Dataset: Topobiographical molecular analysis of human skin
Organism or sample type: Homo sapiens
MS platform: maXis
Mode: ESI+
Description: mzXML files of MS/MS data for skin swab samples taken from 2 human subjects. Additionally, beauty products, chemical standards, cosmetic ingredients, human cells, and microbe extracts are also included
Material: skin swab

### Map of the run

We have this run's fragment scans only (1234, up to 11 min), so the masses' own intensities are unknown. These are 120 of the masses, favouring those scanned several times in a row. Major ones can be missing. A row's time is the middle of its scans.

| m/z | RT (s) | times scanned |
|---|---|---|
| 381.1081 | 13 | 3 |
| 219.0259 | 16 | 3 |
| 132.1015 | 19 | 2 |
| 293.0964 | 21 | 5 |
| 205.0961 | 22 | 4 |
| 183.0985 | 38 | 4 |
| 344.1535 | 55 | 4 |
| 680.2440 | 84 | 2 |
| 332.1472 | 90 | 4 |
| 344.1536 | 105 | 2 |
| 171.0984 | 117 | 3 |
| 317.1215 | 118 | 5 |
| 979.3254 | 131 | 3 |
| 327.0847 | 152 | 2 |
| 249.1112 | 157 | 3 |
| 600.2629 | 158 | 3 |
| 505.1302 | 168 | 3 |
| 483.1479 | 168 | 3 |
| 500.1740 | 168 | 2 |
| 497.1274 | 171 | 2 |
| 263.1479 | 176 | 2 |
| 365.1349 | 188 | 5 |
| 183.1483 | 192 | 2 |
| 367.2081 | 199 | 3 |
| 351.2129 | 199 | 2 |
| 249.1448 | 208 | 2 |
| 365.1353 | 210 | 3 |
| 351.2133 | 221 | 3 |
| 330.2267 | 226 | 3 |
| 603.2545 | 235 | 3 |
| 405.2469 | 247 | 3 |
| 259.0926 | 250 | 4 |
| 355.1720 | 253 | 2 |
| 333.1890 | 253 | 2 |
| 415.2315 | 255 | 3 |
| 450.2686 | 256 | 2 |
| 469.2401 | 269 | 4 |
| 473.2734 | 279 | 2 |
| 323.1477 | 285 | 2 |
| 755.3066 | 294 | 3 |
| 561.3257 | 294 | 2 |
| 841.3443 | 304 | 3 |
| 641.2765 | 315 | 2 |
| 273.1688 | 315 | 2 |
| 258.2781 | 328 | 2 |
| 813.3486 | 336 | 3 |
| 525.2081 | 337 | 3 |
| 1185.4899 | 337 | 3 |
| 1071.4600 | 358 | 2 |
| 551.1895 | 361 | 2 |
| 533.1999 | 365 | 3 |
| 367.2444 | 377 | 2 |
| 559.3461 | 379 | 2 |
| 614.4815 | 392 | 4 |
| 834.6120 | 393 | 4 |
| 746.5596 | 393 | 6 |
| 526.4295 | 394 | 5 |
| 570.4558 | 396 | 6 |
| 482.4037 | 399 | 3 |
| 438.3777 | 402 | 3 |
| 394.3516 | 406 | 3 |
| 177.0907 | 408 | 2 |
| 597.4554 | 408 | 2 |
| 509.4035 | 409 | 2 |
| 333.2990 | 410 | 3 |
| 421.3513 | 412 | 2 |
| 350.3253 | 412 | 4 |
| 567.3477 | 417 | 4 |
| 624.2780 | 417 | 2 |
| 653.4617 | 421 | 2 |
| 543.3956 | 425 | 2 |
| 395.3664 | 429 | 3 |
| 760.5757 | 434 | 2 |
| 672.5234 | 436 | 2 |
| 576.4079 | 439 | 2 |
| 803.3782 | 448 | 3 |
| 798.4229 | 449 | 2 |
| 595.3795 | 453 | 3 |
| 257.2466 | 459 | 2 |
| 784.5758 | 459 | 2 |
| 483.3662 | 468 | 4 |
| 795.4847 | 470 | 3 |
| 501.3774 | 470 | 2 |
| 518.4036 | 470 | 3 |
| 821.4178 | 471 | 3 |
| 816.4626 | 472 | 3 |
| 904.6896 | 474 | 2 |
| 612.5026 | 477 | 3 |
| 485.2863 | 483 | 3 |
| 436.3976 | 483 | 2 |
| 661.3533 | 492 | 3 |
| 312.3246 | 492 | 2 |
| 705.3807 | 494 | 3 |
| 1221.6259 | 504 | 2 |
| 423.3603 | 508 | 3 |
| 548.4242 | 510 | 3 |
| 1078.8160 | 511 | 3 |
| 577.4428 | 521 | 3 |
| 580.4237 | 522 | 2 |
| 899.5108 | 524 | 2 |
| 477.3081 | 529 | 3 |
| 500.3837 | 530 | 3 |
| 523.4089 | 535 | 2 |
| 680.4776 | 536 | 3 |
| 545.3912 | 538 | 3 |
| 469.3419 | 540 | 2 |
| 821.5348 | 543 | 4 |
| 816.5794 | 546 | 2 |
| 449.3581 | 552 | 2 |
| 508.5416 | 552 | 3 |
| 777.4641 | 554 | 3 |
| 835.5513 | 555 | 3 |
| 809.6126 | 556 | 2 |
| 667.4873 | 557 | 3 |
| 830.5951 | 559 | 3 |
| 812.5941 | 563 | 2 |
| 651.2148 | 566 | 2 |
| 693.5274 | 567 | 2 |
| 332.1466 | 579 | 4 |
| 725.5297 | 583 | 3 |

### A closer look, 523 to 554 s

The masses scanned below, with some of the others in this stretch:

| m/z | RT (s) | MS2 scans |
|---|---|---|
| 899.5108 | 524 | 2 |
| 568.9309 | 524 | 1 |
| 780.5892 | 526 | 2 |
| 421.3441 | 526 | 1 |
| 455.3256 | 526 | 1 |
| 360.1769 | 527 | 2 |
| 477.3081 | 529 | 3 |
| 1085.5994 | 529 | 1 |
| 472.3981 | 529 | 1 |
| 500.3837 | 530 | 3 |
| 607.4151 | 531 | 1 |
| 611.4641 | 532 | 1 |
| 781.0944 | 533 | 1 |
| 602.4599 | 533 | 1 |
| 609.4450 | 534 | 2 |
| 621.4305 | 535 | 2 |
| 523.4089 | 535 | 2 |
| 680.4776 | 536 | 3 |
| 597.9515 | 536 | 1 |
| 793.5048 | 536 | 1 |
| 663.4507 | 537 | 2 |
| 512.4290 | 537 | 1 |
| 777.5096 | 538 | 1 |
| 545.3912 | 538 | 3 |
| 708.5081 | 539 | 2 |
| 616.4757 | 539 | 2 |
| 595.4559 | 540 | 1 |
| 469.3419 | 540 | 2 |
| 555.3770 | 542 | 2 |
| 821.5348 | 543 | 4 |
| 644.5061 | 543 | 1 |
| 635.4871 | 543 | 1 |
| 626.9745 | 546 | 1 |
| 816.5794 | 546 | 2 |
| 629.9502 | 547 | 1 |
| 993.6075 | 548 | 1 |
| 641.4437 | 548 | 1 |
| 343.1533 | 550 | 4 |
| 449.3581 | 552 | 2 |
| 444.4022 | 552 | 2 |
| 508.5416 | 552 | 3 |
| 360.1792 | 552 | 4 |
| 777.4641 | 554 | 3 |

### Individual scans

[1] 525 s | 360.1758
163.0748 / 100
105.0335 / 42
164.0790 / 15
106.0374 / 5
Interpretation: Likely Di(propylene glycol) dibenzoate, CC(COCC(C)OC(=O)c1ccccc1)OC(=O)c1ccccc1 or a close isomer (C20H22O5, [M+NH4]+). (p = 0.83). Likely class: Benzene and substituted derivatives.
Chance of each structure for C20H22O5 [M+NH4]+: Di(propylene glycol) dibenzoate, CC(COCC(C)OC(=O)c1ccccc1)OC(=O)c1ccccc1 (0.34); 2-(2-benzoyloxypropoxy)propyl benzoate, CC(COC(=O)c1ccccc1)OCC(C)OC(=O)c1ccccc1 (0.14); 2-(1-benzoyloxypropan-2-yloxy)propyl benzoate, CC(COC(=O)c1ccccc1)OC(C)COC(=O)c1ccccc1 (0.06); 3-(3-benzoyloxypropoxy)propyl benzoate, O=C(OCCCOCCCOC(=O)c1ccccc1)c1ccccc1 (0.04); not listed (0.42)
Peak assignments: 163.0748 C10H11O2+ loss of C10H15NO3; 105.0335 C7H5O+

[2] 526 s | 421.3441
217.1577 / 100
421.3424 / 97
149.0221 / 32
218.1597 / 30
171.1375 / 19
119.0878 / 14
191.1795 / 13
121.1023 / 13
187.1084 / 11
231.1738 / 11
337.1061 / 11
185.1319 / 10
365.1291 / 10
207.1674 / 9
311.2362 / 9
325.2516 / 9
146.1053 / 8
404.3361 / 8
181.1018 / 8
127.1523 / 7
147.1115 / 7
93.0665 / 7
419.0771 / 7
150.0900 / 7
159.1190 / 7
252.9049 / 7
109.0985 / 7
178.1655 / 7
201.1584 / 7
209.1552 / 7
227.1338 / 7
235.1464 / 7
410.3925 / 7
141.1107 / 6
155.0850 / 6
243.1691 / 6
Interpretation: Tentative composition C30H45O+. This scan alone may not settle the call. (p = 0.71).
Peak assignments: 421.3424 C30H45O+ precursor; 325.2516 C23H33O+ loss of C7H12; 311.2362 C22H31O+ loss of C8H14; 235.1464 C18H19+ loss of C12H26O; 231.1738 C16H23O+ loss of C14H22; 217.1577 C15H21O+; 191.1795 C14H23+; 185.1319 C14H17+; 181.1018 C14H13+; 155.0850 C12H11+; 121.1023 C9H13+

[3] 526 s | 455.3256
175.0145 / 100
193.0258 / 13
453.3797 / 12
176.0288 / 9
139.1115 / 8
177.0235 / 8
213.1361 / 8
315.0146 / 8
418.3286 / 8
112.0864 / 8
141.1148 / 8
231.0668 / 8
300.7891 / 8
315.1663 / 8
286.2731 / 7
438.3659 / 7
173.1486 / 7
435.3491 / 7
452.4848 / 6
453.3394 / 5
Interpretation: [M+H]+ of C26H47O4P; best candidate, uncertain: bis(8-methylnonyl) phenyl phosphate, CC(C)CCCCCCCOP(=O)(OCCCCCCCC(C)C)Oc1ccccc1. (p = 0.60).
Chance of each structure for C26H47O4P [M+H]+: bis(8-methylnonyl) phenyl phosphate, CC(C)CCCCCCCOP(=O)(OCCCCCCCC(C)C)Oc1ccccc1 (0.60); not listed (0.40)
Peak assignments: 175.0145 C6H8O4P+; 139.1115 C9H15O+

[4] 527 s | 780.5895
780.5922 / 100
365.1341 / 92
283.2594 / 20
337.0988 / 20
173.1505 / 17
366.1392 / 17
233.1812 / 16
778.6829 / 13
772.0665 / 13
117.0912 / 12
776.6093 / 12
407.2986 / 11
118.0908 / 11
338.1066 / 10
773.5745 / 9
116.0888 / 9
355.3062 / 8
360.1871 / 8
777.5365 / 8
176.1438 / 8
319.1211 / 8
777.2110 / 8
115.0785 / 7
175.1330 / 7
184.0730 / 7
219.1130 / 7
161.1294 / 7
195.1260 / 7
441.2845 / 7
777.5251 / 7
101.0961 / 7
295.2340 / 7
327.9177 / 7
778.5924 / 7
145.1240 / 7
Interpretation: Tentative composition C45H83NO7P+.

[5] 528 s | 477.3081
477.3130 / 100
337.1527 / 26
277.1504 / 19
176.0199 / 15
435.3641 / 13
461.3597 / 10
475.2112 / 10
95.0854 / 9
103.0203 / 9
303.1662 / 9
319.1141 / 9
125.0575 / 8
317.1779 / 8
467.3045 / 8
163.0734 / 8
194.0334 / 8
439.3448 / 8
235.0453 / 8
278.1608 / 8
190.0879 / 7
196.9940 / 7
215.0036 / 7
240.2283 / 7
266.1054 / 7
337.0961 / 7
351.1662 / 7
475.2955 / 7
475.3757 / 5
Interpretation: Comes out with scan 3, and the two masses fit one molecule, C26H47O4P, as [M+H]+ there and [M+Na]+ here. The ion is then C26H47NaO4P+.

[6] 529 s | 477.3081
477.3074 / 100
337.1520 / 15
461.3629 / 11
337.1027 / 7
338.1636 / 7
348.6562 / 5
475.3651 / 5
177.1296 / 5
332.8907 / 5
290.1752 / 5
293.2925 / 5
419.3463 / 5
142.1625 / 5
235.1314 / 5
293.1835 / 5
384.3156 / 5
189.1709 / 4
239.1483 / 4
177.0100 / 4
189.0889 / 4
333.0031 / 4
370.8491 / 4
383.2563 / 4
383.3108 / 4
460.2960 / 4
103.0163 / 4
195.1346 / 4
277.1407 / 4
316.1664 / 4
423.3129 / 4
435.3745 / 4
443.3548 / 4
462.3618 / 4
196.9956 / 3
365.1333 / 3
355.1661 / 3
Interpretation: Elutes with scan 3, and together they fit one molecule, C26H47O4P, as [M+H]+ there and [M+Na]+ here. So this ion is probably C26H47NaO4P+.

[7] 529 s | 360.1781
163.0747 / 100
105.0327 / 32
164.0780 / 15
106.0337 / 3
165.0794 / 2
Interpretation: Likely Di(propylene glycol) dibenzoate, CC(COCC(C)OC(=O)c1ccccc1)OC(=O)c1ccccc1 or a close isomer (C20H22O5, [M+NH4]+). (p = 0.83). Likely class: Benzene and substituted derivatives.
Chance of each structure for C20H22O5 [M+NH4]+: Di(propylene glycol) dibenzoate, CC(COCC(C)OC(=O)c1ccccc1)OC(=O)c1ccccc1 (0.34); 2-(2-benzoyloxypropoxy)propyl benzoate, CC(COC(=O)c1ccccc1)OCC(C)OC(=O)c1ccccc1 (0.14); 2-(1-benzoyloxypropan-2-yloxy)propyl benzoate, CC(COC(=O)c1ccccc1)OC(C)COC(=O)c1ccccc1 (0.06); 3-(3-benzoyloxypropoxy)propyl benzoate, O=C(OCCCOCCCOC(=O)c1ccccc1)c1ccccc1 (0.04); not listed (0.42)
Peak assignments: 163.0747 C10H11O2+ loss of C10H15NO3; 105.0327 C7H5O+

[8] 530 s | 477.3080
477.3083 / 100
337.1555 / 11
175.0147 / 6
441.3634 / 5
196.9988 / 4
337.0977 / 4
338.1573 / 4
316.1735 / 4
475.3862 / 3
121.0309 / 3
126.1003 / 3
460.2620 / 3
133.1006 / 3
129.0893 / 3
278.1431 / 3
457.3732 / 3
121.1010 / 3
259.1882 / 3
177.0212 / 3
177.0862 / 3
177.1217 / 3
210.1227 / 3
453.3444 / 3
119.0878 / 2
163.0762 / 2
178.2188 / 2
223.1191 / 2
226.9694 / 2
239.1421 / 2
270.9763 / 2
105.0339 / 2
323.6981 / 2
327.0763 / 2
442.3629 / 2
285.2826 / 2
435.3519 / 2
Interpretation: Elutes with scan 3, and the two masses fit one molecule, C26H47O4P, as [M+H]+ there and [M+Na]+ here. So this ion is probably C26H47NaO4P+.

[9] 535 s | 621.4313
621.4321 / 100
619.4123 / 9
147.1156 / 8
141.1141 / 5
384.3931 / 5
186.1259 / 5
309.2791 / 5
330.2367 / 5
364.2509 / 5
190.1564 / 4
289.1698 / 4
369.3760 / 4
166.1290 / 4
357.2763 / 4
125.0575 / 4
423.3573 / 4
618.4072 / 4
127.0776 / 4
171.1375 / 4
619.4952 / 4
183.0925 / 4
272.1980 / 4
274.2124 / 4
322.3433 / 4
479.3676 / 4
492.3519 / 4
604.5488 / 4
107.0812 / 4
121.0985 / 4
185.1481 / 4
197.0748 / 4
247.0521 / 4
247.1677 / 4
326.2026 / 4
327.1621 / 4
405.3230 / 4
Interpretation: Likely formula C34H62O8 ([M+Na]+, ion C34H62NaO8+). (p = 0.92). Likely class: Fatty Acyls. This ion alone may not settle the call.
Peak assignments: 621.4321 C34H62NaO8+ precursor; 423.3573 C28H48NaO+ loss of C6H14O7; 405.3230 C22H45O6+; 357.2763 C22H38NaO2+; 309.2791 C20H37O2+; 171.1375 C10H19O2+; 147.1156 C11H15+

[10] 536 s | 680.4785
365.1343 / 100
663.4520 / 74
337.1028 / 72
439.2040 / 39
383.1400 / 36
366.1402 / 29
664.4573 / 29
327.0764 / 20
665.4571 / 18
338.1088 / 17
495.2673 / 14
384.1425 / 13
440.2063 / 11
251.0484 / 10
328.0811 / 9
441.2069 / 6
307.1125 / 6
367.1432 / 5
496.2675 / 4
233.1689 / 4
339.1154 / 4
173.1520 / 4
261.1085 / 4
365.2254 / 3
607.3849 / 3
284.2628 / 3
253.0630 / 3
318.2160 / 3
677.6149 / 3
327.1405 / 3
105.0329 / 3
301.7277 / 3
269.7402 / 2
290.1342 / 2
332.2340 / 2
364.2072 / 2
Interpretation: Tentative composition C42H67NO4P+. This scan alone may not settle the call.

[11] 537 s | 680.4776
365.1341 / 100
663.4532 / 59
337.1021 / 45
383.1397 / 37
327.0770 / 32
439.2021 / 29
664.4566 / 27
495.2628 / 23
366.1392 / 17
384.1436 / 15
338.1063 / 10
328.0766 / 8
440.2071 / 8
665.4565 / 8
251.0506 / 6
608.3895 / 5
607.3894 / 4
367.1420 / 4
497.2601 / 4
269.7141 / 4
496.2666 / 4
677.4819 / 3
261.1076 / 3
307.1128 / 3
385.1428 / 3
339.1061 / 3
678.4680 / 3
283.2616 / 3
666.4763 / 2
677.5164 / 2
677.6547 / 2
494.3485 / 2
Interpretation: Tentative composition C42H67NO4P+. This scan alone may not settle the call. (p = 0.83).
Peak assignments: 663.4532 C42H64O4P+ loss of NH3; 608.3895 C37H55NO4P+ loss of C5H12; 607.3894 C38H56O4P+ loss of C4H11N; 495.2628 C30H40O4P+ loss of C12H27N; 439.2021 C26H32O4P+; 383.1397 C22H24O4P+

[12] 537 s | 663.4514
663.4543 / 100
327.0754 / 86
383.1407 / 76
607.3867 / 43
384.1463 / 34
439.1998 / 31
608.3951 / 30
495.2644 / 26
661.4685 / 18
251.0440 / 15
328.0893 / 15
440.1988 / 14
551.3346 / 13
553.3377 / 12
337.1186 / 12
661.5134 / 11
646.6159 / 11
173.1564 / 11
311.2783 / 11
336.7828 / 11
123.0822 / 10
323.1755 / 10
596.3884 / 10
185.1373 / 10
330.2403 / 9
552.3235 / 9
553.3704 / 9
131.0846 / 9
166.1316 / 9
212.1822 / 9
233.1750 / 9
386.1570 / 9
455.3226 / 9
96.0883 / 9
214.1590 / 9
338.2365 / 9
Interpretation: Tentative composition C42H64O4P+. (p = 0.84).
Chance of each structure for C42H63O4P [M+H]+: Tris(2,4-di-tert-butylphenyl)phosphate, CC(C)(C)c1ccc(OP(=O)(Oc2ccc(C(C)(C)C)cc2C(C)(C)C)Oc2ccc(C(C)(C)C)cc2C(C)(C)C)c(C(C)(C)C)c1 (0.15); tris[4-(2,4,4-trimethylpentan-2-yl)phenyl] phosphate, CC(C)(C)CC(C)(C)c1ccc(OP(=O)(Oc2ccc(C(C)(C)CC(C)(C)C)cc2)Oc2ccc(C(C)(C)CC(C)(C)C)cc2)cc1 (0.03); not listed (0.82)
Peak assignments: 663.4543 C42H64O4P+ precursor; 607.3867 C38H56O4P+ loss of C4H8; 553.3377 C34H50O4P+ loss of C8H14; 495.2644 C30H40O4P+ loss of C12H24; 455.3226 C26H48O4P+; 439.1998 C26H32O4P+; 383.1407 C22H24O4P+; 251.0440 C12H12O4P+; 131.0846 C10H11+

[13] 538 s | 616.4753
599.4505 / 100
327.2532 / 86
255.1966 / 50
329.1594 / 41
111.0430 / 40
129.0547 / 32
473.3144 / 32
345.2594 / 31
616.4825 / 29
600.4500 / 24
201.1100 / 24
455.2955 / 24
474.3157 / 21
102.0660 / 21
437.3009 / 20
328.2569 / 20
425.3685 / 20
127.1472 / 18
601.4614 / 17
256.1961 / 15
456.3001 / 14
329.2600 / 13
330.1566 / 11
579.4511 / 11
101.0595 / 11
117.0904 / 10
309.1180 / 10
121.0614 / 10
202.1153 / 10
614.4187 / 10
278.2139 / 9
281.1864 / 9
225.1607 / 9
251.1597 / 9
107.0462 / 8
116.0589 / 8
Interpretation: Comes out with scan 9, and together they fit one molecule, C34H62O8, as [M+Na]+ there and [M+NH4]+ here. So this ion is probably C34H66NO8+.
Peak assignments: 600.4500 C33H62NO8+ loss of CH4; 599.4505 C34H63O8+ loss of NH3; 345.2594 C19H37O5+; 330.1566 C15H24NO7+; 329.1594 C16H25O7+; 327.2532 C19H35O4+; 281.1864 C20H25O+; 225.1607 C17H21+; 201.1100 C10H17O4+; 129.0547 C6H9O3+; 127.1472 C9H19+; 117.0904 C6H13O2+; 111.0430 C6H7O2+; 101.0595 C5H9O2+

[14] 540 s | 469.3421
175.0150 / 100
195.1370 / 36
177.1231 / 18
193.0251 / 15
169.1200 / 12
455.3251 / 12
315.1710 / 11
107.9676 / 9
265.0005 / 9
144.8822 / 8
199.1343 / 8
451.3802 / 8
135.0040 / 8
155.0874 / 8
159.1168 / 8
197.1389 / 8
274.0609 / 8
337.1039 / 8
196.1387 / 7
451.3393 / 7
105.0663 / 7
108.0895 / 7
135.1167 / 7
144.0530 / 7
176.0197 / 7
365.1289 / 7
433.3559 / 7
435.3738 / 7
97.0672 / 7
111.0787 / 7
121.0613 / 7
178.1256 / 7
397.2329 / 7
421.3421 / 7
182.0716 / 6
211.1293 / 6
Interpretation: Likely formula C27H49O4P ([M+H]+, ion C27H50O4P+). This scan alone may not settle the call. (p = 0.72).
Chance of each structure for C27H49O4P [M+H]+: CC(C)CCCCCCCCOP(=O)(OCCCCCCCC(C)C)Oc1ccccc1 (in silico) (0.09); CCCCCCCCCCCOP(=O)(OCCCCCCCCCC)Oc1ccccc1 (in silico) (0.04); not listed (0.87)
Peak assignments: 455.3251 C26H48O4P+ loss of CH2; 315.1710 C16H28O4P+ loss of C11H22; 159.1168 C12H15+; 135.1167 C10H15+; 111.0787 C7H11O+

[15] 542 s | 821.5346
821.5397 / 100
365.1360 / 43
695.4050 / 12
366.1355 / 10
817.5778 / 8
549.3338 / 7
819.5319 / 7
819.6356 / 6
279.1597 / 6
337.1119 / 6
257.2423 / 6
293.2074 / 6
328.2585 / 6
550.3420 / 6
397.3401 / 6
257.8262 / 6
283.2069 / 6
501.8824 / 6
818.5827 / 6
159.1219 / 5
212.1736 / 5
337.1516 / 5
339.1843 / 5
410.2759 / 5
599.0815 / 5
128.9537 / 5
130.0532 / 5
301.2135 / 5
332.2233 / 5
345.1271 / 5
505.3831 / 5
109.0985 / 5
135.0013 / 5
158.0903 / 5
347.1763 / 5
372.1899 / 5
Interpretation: Tentative composition C44H78NaO12+. This ion alone may not settle the call. (p = 0.67).
Peak assignments: 821.5397 C44H78NaO12+ precursor; 283.2069 C20H27O+; 279.1597 C16H23O4+

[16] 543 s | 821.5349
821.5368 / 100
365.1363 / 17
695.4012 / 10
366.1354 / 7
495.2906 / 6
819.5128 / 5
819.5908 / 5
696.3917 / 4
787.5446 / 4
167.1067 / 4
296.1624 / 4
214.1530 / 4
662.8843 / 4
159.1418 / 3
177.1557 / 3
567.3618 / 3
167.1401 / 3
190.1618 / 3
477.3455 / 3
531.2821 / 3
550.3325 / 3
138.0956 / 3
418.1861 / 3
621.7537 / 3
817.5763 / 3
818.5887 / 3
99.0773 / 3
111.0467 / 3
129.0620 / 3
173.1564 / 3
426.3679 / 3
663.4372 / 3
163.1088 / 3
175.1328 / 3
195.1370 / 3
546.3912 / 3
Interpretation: Likely formula C44H78O12 ([M+Na]+, ion C44H78NaO12+). This ion alone may not settle the call. (p = 0.71).
Peak assignments: 821.5368 C44H78NaO12+ precursor; 695.4012 C35H60NaO12+ loss of C9H18; 531.2821 C26H43O11+; 195.1370 C12H19O2+; 175.1328 C9H19O3+; 167.1067 C10H15O2+; 163.1088 C9H16NaO+

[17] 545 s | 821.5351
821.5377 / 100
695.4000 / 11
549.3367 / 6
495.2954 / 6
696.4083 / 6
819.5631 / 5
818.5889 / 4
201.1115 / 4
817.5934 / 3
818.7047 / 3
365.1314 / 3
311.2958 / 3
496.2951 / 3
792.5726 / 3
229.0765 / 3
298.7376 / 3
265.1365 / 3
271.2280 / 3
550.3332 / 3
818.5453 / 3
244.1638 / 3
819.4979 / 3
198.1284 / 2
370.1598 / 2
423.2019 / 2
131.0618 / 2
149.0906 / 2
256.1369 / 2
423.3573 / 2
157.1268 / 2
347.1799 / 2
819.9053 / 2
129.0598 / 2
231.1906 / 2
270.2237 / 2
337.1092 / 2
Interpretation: Likely formula C44H78O12 ([M+Na]+, ion C44H78NaO12+). This ion alone may not settle the call. (p = 0.73).
Peak assignments: 821.5377 C44H78NaO12+ precursor; 695.4000 C35H60NaO12+ loss of C9H18; 311.2958 C20H39O2+; 271.2280 C16H31O3+; 265.1365 C13H22NaO4+; 201.1115 C10H17O4+

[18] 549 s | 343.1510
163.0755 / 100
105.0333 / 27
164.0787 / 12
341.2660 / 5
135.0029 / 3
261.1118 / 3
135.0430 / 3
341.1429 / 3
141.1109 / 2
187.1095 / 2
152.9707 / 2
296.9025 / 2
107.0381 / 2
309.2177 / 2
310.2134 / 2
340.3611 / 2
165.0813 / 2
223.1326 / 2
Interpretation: Likely Di(propylene glycol) dibenzoate, CC(COCC(C)OC(=O)c1ccccc1)OC(=O)c1ccccc1 or a close isomer (C20H22O5, [M+H]+). (p = 0.83). Likely class: Benzene and substituted derivatives.
Chance of each structure for C20H22O5 [M+H]+: Di(propylene glycol) dibenzoate, CC(COCC(C)OC(=O)c1ccccc1)OC(=O)c1ccccc1 (0.31); 2-(2-benzoyloxypropoxy)propyl benzoate, CC(COC(=O)c1ccccc1)OCC(C)OC(=O)c1ccccc1 (0.11); 3-(3-benzoyloxypropoxy)propyl benzoate, O=C(OCCCOCCCOC(=O)c1ccccc1)c1ccccc1 (0.10); 2-(1-benzoyloxypropan-2-yloxy)propyl benzoate, CC(COC(=O)c1ccccc1)OC(C)COC(=O)c1ccccc1 (0.09); not listed (0.39)
Peak assignments: 163.0755 C10H11O2+ loss of C10H12O3; 105.0333 C7H5O+

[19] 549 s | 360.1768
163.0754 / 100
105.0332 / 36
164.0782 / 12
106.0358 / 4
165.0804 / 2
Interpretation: Likely Di(propylene glycol) dibenzoate, CC(COCC(C)OC(=O)c1ccccc1)OC(=O)c1ccccc1 or a close isomer (C20H22O5, [M+NH4]+). (p = 0.83). Likely class: Benzene and substituted derivatives.
Chance of each structure for C20H22O5 [M+NH4]+: Di(propylene glycol) dibenzoate, CC(COCC(C)OC(=O)c1ccccc1)OC(=O)c1ccccc1 (0.34); 2-(2-benzoyloxypropoxy)propyl benzoate, CC(COC(=O)c1ccccc1)OCC(C)OC(=O)c1ccccc1 (0.14); 2-(1-benzoyloxypropan-2-yloxy)propyl benzoate, CC(COC(=O)c1ccccc1)OC(C)COC(=O)c1ccccc1 (0.06); 3-(3-benzoyloxypropoxy)propyl benzoate, O=C(OCCCOCCCOC(=O)c1ccccc1)c1ccccc1 (0.04); not listed (0.42)
Peak assignments: 163.0754 C10H11O2+ loss of C10H15NO3; 105.0332 C7H5O+

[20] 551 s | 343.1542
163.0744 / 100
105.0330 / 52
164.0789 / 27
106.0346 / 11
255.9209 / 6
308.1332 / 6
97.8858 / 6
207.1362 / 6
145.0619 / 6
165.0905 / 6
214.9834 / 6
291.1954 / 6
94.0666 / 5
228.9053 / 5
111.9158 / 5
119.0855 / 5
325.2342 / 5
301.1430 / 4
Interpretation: [M+H]+ of C20H22O5; best candidate, uncertain: Di(propylene glycol) dibenzoate, CC(COCC(C)OC(=O)c1ccccc1)OC(=O)c1ccccc1. This scan alone may not settle the call. (p = 0.62).
Chance of each structure for C20H22O5 [M+H]+: Di(propylene glycol) dibenzoate, CC(COCC(C)OC(=O)c1ccccc1)OC(=O)c1ccccc1 (0.62); 2-(2-benzoyloxypropoxy)propyl benzoate, CC(COC(=O)c1ccccc1)OCC(C)OC(=O)c1ccccc1 (0.08); 3-(3-benzoyloxypropoxy)propyl benzoate, O=C(OCCCOCCCOC(=O)c1ccccc1)c1ccccc1 (0.08); not listed (0.22)
Peak assignments: 301.1430 C18H21O4+ loss of C2H2O; 207.1362 C13H19O2+ loss of C7H4O3; 165.0905 C10H13O2+ loss of C10H10O3; 163.0744 C10H11O2+ loss of C10H12O3; 119.0855 C9H11+; 105.0330 C7H5O+

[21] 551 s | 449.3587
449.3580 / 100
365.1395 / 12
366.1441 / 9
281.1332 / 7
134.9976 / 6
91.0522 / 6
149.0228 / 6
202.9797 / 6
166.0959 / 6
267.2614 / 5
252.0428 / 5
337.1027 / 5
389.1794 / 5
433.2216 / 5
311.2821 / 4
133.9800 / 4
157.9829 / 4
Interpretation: The ion is C26H50NaO4+. This ion alone may not settle the call.

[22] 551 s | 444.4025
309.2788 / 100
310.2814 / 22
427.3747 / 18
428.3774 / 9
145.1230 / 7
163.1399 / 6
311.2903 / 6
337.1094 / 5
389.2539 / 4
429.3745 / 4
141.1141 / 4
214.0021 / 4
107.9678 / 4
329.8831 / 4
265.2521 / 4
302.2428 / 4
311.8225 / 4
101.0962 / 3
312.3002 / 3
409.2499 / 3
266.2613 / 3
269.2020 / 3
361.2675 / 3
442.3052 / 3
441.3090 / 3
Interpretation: The ion is C26H54NO4+. Much of the strong signal is not assigned to this ion.

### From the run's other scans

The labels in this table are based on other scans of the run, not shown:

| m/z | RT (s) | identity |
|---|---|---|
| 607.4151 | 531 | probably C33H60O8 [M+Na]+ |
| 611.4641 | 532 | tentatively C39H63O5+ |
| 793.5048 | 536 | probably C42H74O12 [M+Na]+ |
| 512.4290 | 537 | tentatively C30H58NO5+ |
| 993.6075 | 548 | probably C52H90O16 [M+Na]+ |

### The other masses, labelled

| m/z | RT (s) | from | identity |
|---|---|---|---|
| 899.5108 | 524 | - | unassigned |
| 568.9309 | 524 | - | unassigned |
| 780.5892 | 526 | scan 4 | tentatively C45H83NO7P+ |
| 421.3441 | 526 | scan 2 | tentatively C30H45O+ |
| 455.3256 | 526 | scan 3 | tentatively bis(8-methylnonyl) phenyl phosphate, C26H47O4P [M+H]+, usually a lab contaminant |
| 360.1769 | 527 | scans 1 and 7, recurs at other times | likely Di(propylene glycol) dibenzoate or an isomer, C20H22O5 [M+NH4]+, usually a lab contaminant (perhaps background, or a peak's tail) |
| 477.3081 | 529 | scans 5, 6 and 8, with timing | probably [M+Na]+ of the molecule that gives 455.3256 (tentatively bis(8-methylnonyl) phenyl phosphate), usually a lab contaminant |
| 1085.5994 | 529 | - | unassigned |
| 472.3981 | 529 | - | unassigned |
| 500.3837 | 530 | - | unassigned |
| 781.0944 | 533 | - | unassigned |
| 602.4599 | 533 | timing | probably [M+NH4]+ of the molecule that gives 607.4151 (C33H60O8) |
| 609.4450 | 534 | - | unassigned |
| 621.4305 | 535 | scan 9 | probably C34H62O8 [M+Na]+ |
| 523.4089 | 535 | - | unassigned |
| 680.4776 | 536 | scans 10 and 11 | tentatively C42H67NO4P+ |
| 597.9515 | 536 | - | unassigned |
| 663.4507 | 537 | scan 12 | tentatively C42H64O4P+ |
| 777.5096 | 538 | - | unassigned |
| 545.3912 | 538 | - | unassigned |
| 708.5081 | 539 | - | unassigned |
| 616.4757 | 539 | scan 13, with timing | probably [M+NH4]+ of the molecule that gives 621.4305 (C34H62O8) |
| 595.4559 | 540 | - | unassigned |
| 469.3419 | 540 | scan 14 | probably C27H49O4P [M+H]+ |
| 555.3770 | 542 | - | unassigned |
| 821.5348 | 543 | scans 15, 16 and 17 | probably C44H78O12 [M+Na]+ |
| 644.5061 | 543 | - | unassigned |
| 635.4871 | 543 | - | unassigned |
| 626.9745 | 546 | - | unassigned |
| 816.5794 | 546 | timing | probably [M+NH4]+ of the molecule that gives 821.5348 (C44H78O12) |
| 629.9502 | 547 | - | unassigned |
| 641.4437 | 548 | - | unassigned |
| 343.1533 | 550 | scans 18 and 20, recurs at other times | likely Di(propylene glycol) dibenzoate or an isomer, C20H22O5 [M+H]+, usually a lab contaminant (perhaps background, or a peak's tail) |
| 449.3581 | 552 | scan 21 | probably C26H50NaO4+ |
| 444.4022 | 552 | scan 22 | probably C26H54NO4+ (the spectrum may be mixed) |
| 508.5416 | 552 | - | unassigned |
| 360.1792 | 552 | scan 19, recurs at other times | likely Di(propylene glycol) dibenzoate or an isomer, C20H22O5 [M+NH4]+, usually a lab contaminant (perhaps background, or a peak's tail) |
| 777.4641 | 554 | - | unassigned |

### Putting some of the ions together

- At 526 s, 2 masses probably come from one molecule, tentatively bis(8-methylnonyl) phenyl phosphate (C26H47O4P), usually a lab contaminant: 455.3256 [M+H]+ and 477.3081 [M+Na]+.
- At 531 s, 2 masses probably come from one molecule, C33H60O8: 607.4151 [M+Na]+ and 602.4599 [M+NH4]+.
- At 535 s, 2 masses probably come from one molecule, C34H62O8: 621.4305 [M+Na]+ and 616.4757 [M+NH4]+.
- At 543 s, 2 masses probably come from one molecule, C44H78O12: 821.5348 [M+Na]+ and 816.5794 [M+NH4]+.